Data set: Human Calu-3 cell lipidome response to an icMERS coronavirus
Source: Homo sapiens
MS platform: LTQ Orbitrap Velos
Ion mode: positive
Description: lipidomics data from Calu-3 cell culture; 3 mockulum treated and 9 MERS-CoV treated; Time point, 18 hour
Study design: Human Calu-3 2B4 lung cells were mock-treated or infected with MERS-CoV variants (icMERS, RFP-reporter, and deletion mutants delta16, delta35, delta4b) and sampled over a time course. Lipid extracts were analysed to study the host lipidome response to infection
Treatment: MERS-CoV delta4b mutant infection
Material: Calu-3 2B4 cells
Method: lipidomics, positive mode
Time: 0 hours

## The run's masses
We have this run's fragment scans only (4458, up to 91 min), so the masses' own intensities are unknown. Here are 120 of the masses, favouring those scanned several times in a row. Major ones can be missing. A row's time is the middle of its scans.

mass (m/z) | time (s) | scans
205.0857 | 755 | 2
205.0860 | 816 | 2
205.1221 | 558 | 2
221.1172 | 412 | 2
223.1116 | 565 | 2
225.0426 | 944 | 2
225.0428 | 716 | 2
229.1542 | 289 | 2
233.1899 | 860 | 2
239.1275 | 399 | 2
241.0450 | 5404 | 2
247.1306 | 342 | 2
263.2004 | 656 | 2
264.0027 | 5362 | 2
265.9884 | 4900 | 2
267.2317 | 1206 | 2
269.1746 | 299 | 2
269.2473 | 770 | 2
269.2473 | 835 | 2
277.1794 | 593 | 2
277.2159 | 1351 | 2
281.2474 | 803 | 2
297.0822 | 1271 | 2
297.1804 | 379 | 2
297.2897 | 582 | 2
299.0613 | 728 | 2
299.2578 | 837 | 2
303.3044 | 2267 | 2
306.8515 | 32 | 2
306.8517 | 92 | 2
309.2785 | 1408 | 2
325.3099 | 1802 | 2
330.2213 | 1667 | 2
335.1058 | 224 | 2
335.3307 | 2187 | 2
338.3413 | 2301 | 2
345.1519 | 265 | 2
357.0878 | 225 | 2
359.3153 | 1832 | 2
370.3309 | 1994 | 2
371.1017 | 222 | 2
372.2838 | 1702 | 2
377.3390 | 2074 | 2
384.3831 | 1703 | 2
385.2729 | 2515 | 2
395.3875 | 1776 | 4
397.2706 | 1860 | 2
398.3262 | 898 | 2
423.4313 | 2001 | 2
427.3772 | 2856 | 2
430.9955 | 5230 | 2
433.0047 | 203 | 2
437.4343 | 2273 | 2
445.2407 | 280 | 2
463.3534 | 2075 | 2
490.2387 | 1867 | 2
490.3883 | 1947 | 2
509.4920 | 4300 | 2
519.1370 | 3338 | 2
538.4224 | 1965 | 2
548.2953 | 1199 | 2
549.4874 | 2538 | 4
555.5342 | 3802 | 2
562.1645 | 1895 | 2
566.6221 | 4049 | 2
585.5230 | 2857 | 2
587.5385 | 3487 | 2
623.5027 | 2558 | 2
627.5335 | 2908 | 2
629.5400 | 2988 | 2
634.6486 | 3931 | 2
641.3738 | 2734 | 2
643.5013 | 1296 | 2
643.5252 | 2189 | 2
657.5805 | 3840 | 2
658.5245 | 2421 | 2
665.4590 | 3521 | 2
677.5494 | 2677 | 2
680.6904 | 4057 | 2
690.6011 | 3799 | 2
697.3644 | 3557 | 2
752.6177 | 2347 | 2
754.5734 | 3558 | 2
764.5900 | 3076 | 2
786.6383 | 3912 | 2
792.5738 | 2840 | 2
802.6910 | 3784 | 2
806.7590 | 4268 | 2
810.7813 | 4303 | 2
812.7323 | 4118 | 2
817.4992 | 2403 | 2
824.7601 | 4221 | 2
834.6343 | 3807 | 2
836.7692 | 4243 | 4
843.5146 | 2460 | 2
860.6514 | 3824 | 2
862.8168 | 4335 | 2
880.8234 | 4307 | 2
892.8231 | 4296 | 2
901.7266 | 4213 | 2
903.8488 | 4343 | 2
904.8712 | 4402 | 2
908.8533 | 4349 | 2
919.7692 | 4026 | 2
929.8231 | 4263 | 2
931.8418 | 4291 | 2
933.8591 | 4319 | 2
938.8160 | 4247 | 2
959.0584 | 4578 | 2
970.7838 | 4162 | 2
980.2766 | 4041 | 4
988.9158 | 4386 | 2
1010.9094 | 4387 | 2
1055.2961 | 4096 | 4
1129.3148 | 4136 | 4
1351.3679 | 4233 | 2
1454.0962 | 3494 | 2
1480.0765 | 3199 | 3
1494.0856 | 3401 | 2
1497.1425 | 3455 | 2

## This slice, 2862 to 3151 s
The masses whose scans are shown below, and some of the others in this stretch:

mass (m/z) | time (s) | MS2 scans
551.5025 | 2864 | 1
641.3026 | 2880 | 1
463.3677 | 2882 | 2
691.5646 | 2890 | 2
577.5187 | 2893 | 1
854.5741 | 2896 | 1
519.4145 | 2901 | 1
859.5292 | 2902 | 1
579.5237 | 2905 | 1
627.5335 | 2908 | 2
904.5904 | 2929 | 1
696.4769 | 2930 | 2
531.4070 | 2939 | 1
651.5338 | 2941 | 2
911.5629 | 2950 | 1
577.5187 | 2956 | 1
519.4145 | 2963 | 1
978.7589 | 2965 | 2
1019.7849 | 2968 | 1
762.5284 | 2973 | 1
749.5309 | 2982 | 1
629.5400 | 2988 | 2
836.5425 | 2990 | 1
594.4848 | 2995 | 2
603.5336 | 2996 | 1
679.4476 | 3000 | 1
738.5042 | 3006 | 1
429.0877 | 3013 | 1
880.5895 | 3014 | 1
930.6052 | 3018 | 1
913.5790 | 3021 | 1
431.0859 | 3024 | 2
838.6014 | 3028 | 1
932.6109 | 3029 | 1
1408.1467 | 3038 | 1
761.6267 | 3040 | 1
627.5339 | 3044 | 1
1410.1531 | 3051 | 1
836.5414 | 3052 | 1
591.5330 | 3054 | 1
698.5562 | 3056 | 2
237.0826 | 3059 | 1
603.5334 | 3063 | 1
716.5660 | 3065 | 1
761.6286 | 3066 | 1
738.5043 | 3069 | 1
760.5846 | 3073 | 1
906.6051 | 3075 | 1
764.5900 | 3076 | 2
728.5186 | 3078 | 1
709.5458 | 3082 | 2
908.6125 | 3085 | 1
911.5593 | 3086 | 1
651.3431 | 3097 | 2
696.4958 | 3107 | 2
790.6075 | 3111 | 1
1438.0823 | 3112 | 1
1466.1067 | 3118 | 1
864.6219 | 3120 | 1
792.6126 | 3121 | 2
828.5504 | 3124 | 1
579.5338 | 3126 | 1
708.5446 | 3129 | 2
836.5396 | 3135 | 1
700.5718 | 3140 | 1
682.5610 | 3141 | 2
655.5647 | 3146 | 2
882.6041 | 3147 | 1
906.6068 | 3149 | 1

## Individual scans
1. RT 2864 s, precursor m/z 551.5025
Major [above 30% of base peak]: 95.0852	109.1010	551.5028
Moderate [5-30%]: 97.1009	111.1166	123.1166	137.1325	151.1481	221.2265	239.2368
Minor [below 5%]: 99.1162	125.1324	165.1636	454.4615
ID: Assigned ions: 109.1010 C8H13+, 95.0852 C7H11+. The ion is C35H67O4+. Confidence 1.00.

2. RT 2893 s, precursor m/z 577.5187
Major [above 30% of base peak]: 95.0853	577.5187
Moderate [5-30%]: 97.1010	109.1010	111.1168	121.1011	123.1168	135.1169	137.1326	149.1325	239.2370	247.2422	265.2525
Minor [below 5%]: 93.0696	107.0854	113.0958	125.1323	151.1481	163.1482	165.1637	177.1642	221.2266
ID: Assigned product ions: 109.1010 C8H13+, 95.0853 C7H11+. The ion is C37H69O4+. Confidence 1.00. Class: Glycerolipids.

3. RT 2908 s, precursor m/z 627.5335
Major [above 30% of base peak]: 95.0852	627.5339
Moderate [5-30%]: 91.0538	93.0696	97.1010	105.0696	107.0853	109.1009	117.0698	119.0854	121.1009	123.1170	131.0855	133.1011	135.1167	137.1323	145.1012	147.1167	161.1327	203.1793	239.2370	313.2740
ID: Fragment formulas: 119.0854 C9H11+, 109.1009 C8H13+, 95.0852 C7H11+, 91.0538 C7H7+. Likely formula C41H72O5 ([M+H-H2O]+, ion C41H71O4+). Confidence 0.96.

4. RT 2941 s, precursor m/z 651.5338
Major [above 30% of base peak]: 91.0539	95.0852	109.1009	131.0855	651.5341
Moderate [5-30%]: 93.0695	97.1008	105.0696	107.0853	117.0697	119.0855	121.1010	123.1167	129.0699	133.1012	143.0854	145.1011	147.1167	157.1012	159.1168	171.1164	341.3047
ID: Fragments: 131.0855 C10H11+, 119.0855 C9H11+, 109.1009 C8H13+, 95.0852 C7H11+, 93.0695 C7H9+, 91.0539 C7H7+. Likely formula C43H72O5 ([M+H-H2O]+, ion C43H71O4+). Confidence 0.95.

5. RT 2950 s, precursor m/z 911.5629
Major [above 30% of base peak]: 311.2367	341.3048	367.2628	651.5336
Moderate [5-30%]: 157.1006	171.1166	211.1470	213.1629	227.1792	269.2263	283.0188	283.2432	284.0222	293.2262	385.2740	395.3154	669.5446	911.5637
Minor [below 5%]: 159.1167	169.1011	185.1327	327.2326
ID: Assigned ions: 395.3154 C24H43O4+, 367.2628 C25H35O2+, 341.3048 C21H41O3+, 311.2367 C22H31O+, 293.2262 C22H29+, 269.2263 C20H29+. Likely formula C49H83O13P ([M+H]+, ion C49H84O13P+). Confidence 0.94. Class: Glycerophospholipids.

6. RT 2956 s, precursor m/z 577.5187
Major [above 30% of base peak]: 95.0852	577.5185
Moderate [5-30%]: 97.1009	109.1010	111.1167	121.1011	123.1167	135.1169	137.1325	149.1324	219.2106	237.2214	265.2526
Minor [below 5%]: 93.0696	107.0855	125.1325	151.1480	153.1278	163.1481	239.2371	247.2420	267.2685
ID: Assigned ions: 135.1169 C10H15+, 121.1011 C9H13+, 109.1010 C8H13+, 95.0852 C7H11+. The ion is C37H69O4+. Confidence 1.00. Class: Glycerolipids.

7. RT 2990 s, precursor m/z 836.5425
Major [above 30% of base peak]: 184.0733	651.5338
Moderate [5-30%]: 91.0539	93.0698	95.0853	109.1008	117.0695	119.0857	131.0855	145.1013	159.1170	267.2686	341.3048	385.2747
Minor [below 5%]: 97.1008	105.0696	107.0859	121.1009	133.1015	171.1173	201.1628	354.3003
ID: Assigned product ions: 341.3048 C21H41O3+, 131.0855 C10H11+, 95.0853 C7H11+. [M+H]+ of PS 40:6, C46H78NO10P (rule-based lipid annotation). Sum composition; the individual chains are not resolved.

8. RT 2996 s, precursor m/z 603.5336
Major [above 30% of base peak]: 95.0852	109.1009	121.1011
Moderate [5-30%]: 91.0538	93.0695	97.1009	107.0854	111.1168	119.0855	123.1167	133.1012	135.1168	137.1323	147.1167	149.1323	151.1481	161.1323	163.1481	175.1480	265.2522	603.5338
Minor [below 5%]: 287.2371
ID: Fragment formulas: 123.1167 C9H15+, 121.1011 C9H13+, 109.1009 C8H13+, 95.0852 C7H11+. Likely formula C39H72O5 ([M+H-H2O]+, ion C39H71O4+). Confidence 0.91. Class: Glycerolipids.

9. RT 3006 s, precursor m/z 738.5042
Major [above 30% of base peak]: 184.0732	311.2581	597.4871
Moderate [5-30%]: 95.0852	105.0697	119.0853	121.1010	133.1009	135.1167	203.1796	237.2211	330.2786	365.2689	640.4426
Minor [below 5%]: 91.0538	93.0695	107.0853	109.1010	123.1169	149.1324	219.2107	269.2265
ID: Peaks explained: 311.2581 C19H35O3+, 184.0732 C5H15NO4P+. The ion is C41H73NO8P+. Confidence 1.00.

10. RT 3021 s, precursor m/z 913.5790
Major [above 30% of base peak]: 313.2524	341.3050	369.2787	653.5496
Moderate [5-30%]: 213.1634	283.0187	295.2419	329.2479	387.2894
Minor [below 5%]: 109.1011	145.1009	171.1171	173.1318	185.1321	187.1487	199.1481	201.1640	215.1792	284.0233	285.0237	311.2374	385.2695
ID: Assigned ions: 387.2894 C25H39O3+, 369.2787 C25H37O2+, 341.3050 C21H41O3+, 329.2479 C22H33O2+, 313.2524 C22H33O+, 295.2419 C22H31+. Likely formula C49H85O13P ([M+H]+, ion C49H86O13P+). Confidence 0.99.

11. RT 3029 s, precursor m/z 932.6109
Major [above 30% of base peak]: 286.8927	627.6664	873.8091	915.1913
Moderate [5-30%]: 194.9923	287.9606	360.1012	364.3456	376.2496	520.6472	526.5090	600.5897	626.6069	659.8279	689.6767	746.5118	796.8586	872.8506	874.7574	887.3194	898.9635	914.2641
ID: Best ion formula, uncertain: C49H89NO13P+. The selected precursor is its M+2 isotope peak.

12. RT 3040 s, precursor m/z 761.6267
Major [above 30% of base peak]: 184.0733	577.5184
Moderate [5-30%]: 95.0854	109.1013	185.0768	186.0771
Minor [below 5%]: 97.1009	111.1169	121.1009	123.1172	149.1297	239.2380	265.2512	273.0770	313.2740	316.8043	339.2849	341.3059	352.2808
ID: Small ions: 109.1013 C8H13+, 95.0854 C7H11+. No confident formula. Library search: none.

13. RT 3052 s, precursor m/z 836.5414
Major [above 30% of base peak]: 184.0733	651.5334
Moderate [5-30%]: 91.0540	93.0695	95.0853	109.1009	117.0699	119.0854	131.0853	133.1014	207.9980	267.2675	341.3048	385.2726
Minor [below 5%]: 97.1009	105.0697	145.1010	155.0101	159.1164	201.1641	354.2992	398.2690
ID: Assigned ions: 341.3048 C21H41O3+, 131.0853 C10H11+, 119.0854 C9H11+, 109.1009 C8H13+, 95.0853 C7H11+, 91.0540 C7H7+. PS 40:6, C46H78NO10P, [M+H]+; phosphatidylserine by its class-specific fragments.

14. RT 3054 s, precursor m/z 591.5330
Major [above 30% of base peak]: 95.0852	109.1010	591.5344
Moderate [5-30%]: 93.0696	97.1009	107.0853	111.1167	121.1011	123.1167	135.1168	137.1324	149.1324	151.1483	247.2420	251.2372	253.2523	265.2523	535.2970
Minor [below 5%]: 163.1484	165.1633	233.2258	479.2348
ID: Assigned product ions: 121.1011 C9H13+, 109.1010 C8H13+, 97.1009 C7H13+, 95.0852 C7H11+. Likely formula C38H72O5 ([M+H-H2O]+, ion C38H71O4+). Confidence 0.95. Class: Glycerolipids.

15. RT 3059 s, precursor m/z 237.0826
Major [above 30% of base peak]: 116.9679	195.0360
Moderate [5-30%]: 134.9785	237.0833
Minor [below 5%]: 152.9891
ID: Reads as inorganic or metal-containing ion. Confidence 0.93.

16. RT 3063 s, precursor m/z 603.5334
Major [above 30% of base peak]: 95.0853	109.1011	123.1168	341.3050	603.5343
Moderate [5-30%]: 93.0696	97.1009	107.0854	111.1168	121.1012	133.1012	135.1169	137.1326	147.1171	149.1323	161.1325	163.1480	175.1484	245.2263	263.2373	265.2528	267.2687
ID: Likely formula C39H72O5 ([M+H-H2O]+, ion C39H71O4+). Confidence 0.90. Class: Glycerolipids.

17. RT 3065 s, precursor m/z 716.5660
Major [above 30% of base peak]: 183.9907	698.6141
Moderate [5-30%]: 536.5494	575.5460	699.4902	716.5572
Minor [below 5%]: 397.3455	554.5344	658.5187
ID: Best ion formula, uncertain: C40H78NO9+. This ion alone may not settle the call. Some main peaks are unassigned, so the spectrum may be mixed.

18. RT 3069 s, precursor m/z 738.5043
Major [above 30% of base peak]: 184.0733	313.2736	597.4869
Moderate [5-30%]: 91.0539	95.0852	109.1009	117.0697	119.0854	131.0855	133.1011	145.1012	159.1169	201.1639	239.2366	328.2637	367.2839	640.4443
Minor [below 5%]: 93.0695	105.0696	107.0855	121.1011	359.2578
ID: Fragment formulas: 313.2736 C19H37O3+, 184.0733 C5H15NO4P+, 95.0852 C7H11+. The ion is C41H73NO8P+. Confidence 1.00.

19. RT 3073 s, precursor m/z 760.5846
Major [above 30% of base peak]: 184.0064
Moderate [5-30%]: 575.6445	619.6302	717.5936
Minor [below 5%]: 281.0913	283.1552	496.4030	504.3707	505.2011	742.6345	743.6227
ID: Best ion formula, uncertain: C42H83NO8P+. A better scan would help confirm this. Confidence 0.81.

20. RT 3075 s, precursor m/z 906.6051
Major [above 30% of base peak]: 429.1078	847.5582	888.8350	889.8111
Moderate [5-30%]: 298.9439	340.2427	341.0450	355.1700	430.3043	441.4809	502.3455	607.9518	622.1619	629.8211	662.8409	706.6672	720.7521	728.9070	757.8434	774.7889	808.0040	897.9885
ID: Fragment formulas: 429.1078 C22H22O7P+, 355.1700 C25H23O2+, 298.9439 C6H4O12P+. Best ion formula, uncertain: C47H89NO13P+. Some main peaks are unassigned, so the spectrum may be mixed.

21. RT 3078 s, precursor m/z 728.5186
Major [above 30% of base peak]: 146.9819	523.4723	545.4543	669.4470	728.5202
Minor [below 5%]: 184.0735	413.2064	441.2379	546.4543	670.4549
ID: Losses from the precursor: C3H9N to 669.4470. Assigned product ions: 669.4470 C35H67NaO8P+, 523.4723 C33H63O4+, 146.9819 C2H5NaO4P+. Likely formula C38H76NO8P ([M+Na]+, ion C38H76NNaO8P+). Confidence 0.90. Class: Glycerophospholipids.

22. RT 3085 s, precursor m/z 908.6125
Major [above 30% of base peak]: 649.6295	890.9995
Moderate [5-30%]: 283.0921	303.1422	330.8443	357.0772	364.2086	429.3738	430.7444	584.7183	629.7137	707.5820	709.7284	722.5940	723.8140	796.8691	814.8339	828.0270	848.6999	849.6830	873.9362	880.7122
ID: Best ion formula, uncertain: C47H89NO13P+. The selected precursor is its M+2 isotope peak.

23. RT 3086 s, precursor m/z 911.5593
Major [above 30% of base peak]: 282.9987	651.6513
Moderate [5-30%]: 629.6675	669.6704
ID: The ion is C47H85NaO13P+. A better scan would help confirm this. Some main peaks are unassigned, so the spectrum may be mixed.

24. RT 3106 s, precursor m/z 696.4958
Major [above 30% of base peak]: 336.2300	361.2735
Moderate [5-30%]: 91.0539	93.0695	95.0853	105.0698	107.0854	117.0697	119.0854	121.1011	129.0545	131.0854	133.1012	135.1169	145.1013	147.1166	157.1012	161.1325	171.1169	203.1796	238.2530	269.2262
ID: Assigned ions: 361.2735 C23H37O3+, 336.2300 C16H35NO4P+, 238.2530 C16H32N+, 203.1796 C15H23+. Likely formula C39H70NO7P ([M+H]+, ion C39H71NO7P+). Confidence 0.99.

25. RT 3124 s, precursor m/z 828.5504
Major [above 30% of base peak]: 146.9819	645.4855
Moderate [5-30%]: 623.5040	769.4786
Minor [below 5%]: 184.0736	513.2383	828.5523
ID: Fragments: 769.4786 C43H71NaO8P+, 623.5040 C41H67O4+, 146.9819 C2H5NaO4P+. Likely formula C46H80NO8P ([M+Na]+, ion C46H80NNaO8P+). Confidence 0.98.

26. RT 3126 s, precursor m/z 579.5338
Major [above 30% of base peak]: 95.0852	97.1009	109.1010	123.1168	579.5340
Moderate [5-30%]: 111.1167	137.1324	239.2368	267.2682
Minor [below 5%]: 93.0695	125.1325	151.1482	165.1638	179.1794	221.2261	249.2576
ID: Assigned product ions: 123.1168 C9H15+, 109.1010 C8H13+, 95.0852 C7H11+. The ion is C37H71O4+. Confidence 1.00.

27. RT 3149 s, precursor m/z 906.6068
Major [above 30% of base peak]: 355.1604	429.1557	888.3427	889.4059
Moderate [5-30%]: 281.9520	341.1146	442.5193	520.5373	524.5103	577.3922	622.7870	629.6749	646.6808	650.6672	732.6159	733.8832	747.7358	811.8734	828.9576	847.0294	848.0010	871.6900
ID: Best ion formula, uncertain: C47H89NO13P+. A better scan would help confirm this.

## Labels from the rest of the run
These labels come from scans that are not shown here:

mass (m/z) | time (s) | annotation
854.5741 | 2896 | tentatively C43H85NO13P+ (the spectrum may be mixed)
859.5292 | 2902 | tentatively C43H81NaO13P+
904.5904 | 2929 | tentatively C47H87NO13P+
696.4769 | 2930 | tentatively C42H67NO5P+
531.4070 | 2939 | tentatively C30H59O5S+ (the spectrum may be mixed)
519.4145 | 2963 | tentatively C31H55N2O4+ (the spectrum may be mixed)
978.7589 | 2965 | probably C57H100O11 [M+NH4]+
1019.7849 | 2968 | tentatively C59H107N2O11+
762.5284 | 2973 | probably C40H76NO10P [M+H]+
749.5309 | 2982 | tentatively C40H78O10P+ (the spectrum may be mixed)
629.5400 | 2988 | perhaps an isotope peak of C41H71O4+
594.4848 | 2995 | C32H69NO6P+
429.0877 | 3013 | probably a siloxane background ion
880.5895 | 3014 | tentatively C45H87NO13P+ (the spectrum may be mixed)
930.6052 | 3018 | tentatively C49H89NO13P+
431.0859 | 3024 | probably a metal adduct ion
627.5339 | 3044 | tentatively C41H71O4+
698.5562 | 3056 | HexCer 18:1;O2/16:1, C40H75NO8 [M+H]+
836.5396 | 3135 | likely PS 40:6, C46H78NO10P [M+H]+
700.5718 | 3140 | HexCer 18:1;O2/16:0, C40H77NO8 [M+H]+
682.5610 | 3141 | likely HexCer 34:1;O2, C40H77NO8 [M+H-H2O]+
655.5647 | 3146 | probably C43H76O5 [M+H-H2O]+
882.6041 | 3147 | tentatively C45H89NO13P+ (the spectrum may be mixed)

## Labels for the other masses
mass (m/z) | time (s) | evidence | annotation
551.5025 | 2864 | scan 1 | C35H67O4+
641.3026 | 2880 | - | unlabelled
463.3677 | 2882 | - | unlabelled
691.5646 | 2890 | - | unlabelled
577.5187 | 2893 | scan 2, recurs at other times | C37H69O4+ (perhaps background, or a peak's tail)
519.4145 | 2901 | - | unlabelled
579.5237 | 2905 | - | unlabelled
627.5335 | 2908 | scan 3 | probably C41H72O5 [M+H-H2O]+
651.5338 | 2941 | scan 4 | probably C43H72O5 [M+H-H2O]+
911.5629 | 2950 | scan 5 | probably C49H83O13P [M+H]+
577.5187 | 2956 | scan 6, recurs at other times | C37H69O4+ (perhaps background, or a peak's tail)
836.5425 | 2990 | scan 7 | PS 40:6, C46H78NO10P [M+H]+
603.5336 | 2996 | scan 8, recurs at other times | probably C39H72O5 [M+H-H2O]+ (perhaps background, or a peak's tail)
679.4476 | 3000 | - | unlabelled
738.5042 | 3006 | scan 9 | C41H73NO8P+
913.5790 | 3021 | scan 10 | probably C49H85O13P [M+H]+
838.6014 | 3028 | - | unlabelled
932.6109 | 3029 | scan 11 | perhaps an isotope peak of C49H89NO13P+
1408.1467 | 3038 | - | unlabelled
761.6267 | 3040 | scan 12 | unlabelled
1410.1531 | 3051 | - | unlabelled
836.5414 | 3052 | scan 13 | PS 40:6, C46H78NO10P [M+H]+
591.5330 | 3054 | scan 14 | probably C38H72O5 [M+H-H2O]+
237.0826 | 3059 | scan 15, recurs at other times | probably an inorganic or metal-containing ion (perhaps background, or a peak's tail)
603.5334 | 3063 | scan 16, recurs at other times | probably C39H72O5 [M+H-H2O]+ (perhaps background, or a peak's tail)
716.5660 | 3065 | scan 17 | tentatively C40H78NO9+ (the spectrum may be mixed)
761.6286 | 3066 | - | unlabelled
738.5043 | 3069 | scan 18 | C41H73NO8P+
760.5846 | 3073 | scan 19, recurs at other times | tentatively C42H83NO8P+ (perhaps background, or a peak's tail)
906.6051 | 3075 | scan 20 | tentatively C47H89NO13P+ (the spectrum may be mixed)
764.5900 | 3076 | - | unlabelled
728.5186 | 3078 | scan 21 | probably C38H76NO8P [M+Na]+
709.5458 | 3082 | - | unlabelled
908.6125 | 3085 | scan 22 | perhaps an isotope peak of C47H89NO13P+
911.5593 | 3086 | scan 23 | probably C47H85NaO13P+ (the spectrum may be mixed)
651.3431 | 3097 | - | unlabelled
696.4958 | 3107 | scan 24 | probably C39H70NO7P [M+H]+
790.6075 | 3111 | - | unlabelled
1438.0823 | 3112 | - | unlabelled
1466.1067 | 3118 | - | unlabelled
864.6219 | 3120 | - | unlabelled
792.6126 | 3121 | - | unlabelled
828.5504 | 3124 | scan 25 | probably C46H80NO8P [M+Na]+
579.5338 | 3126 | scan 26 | C37H71O4+
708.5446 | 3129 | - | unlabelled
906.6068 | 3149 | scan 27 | tentatively C47H89NO13P+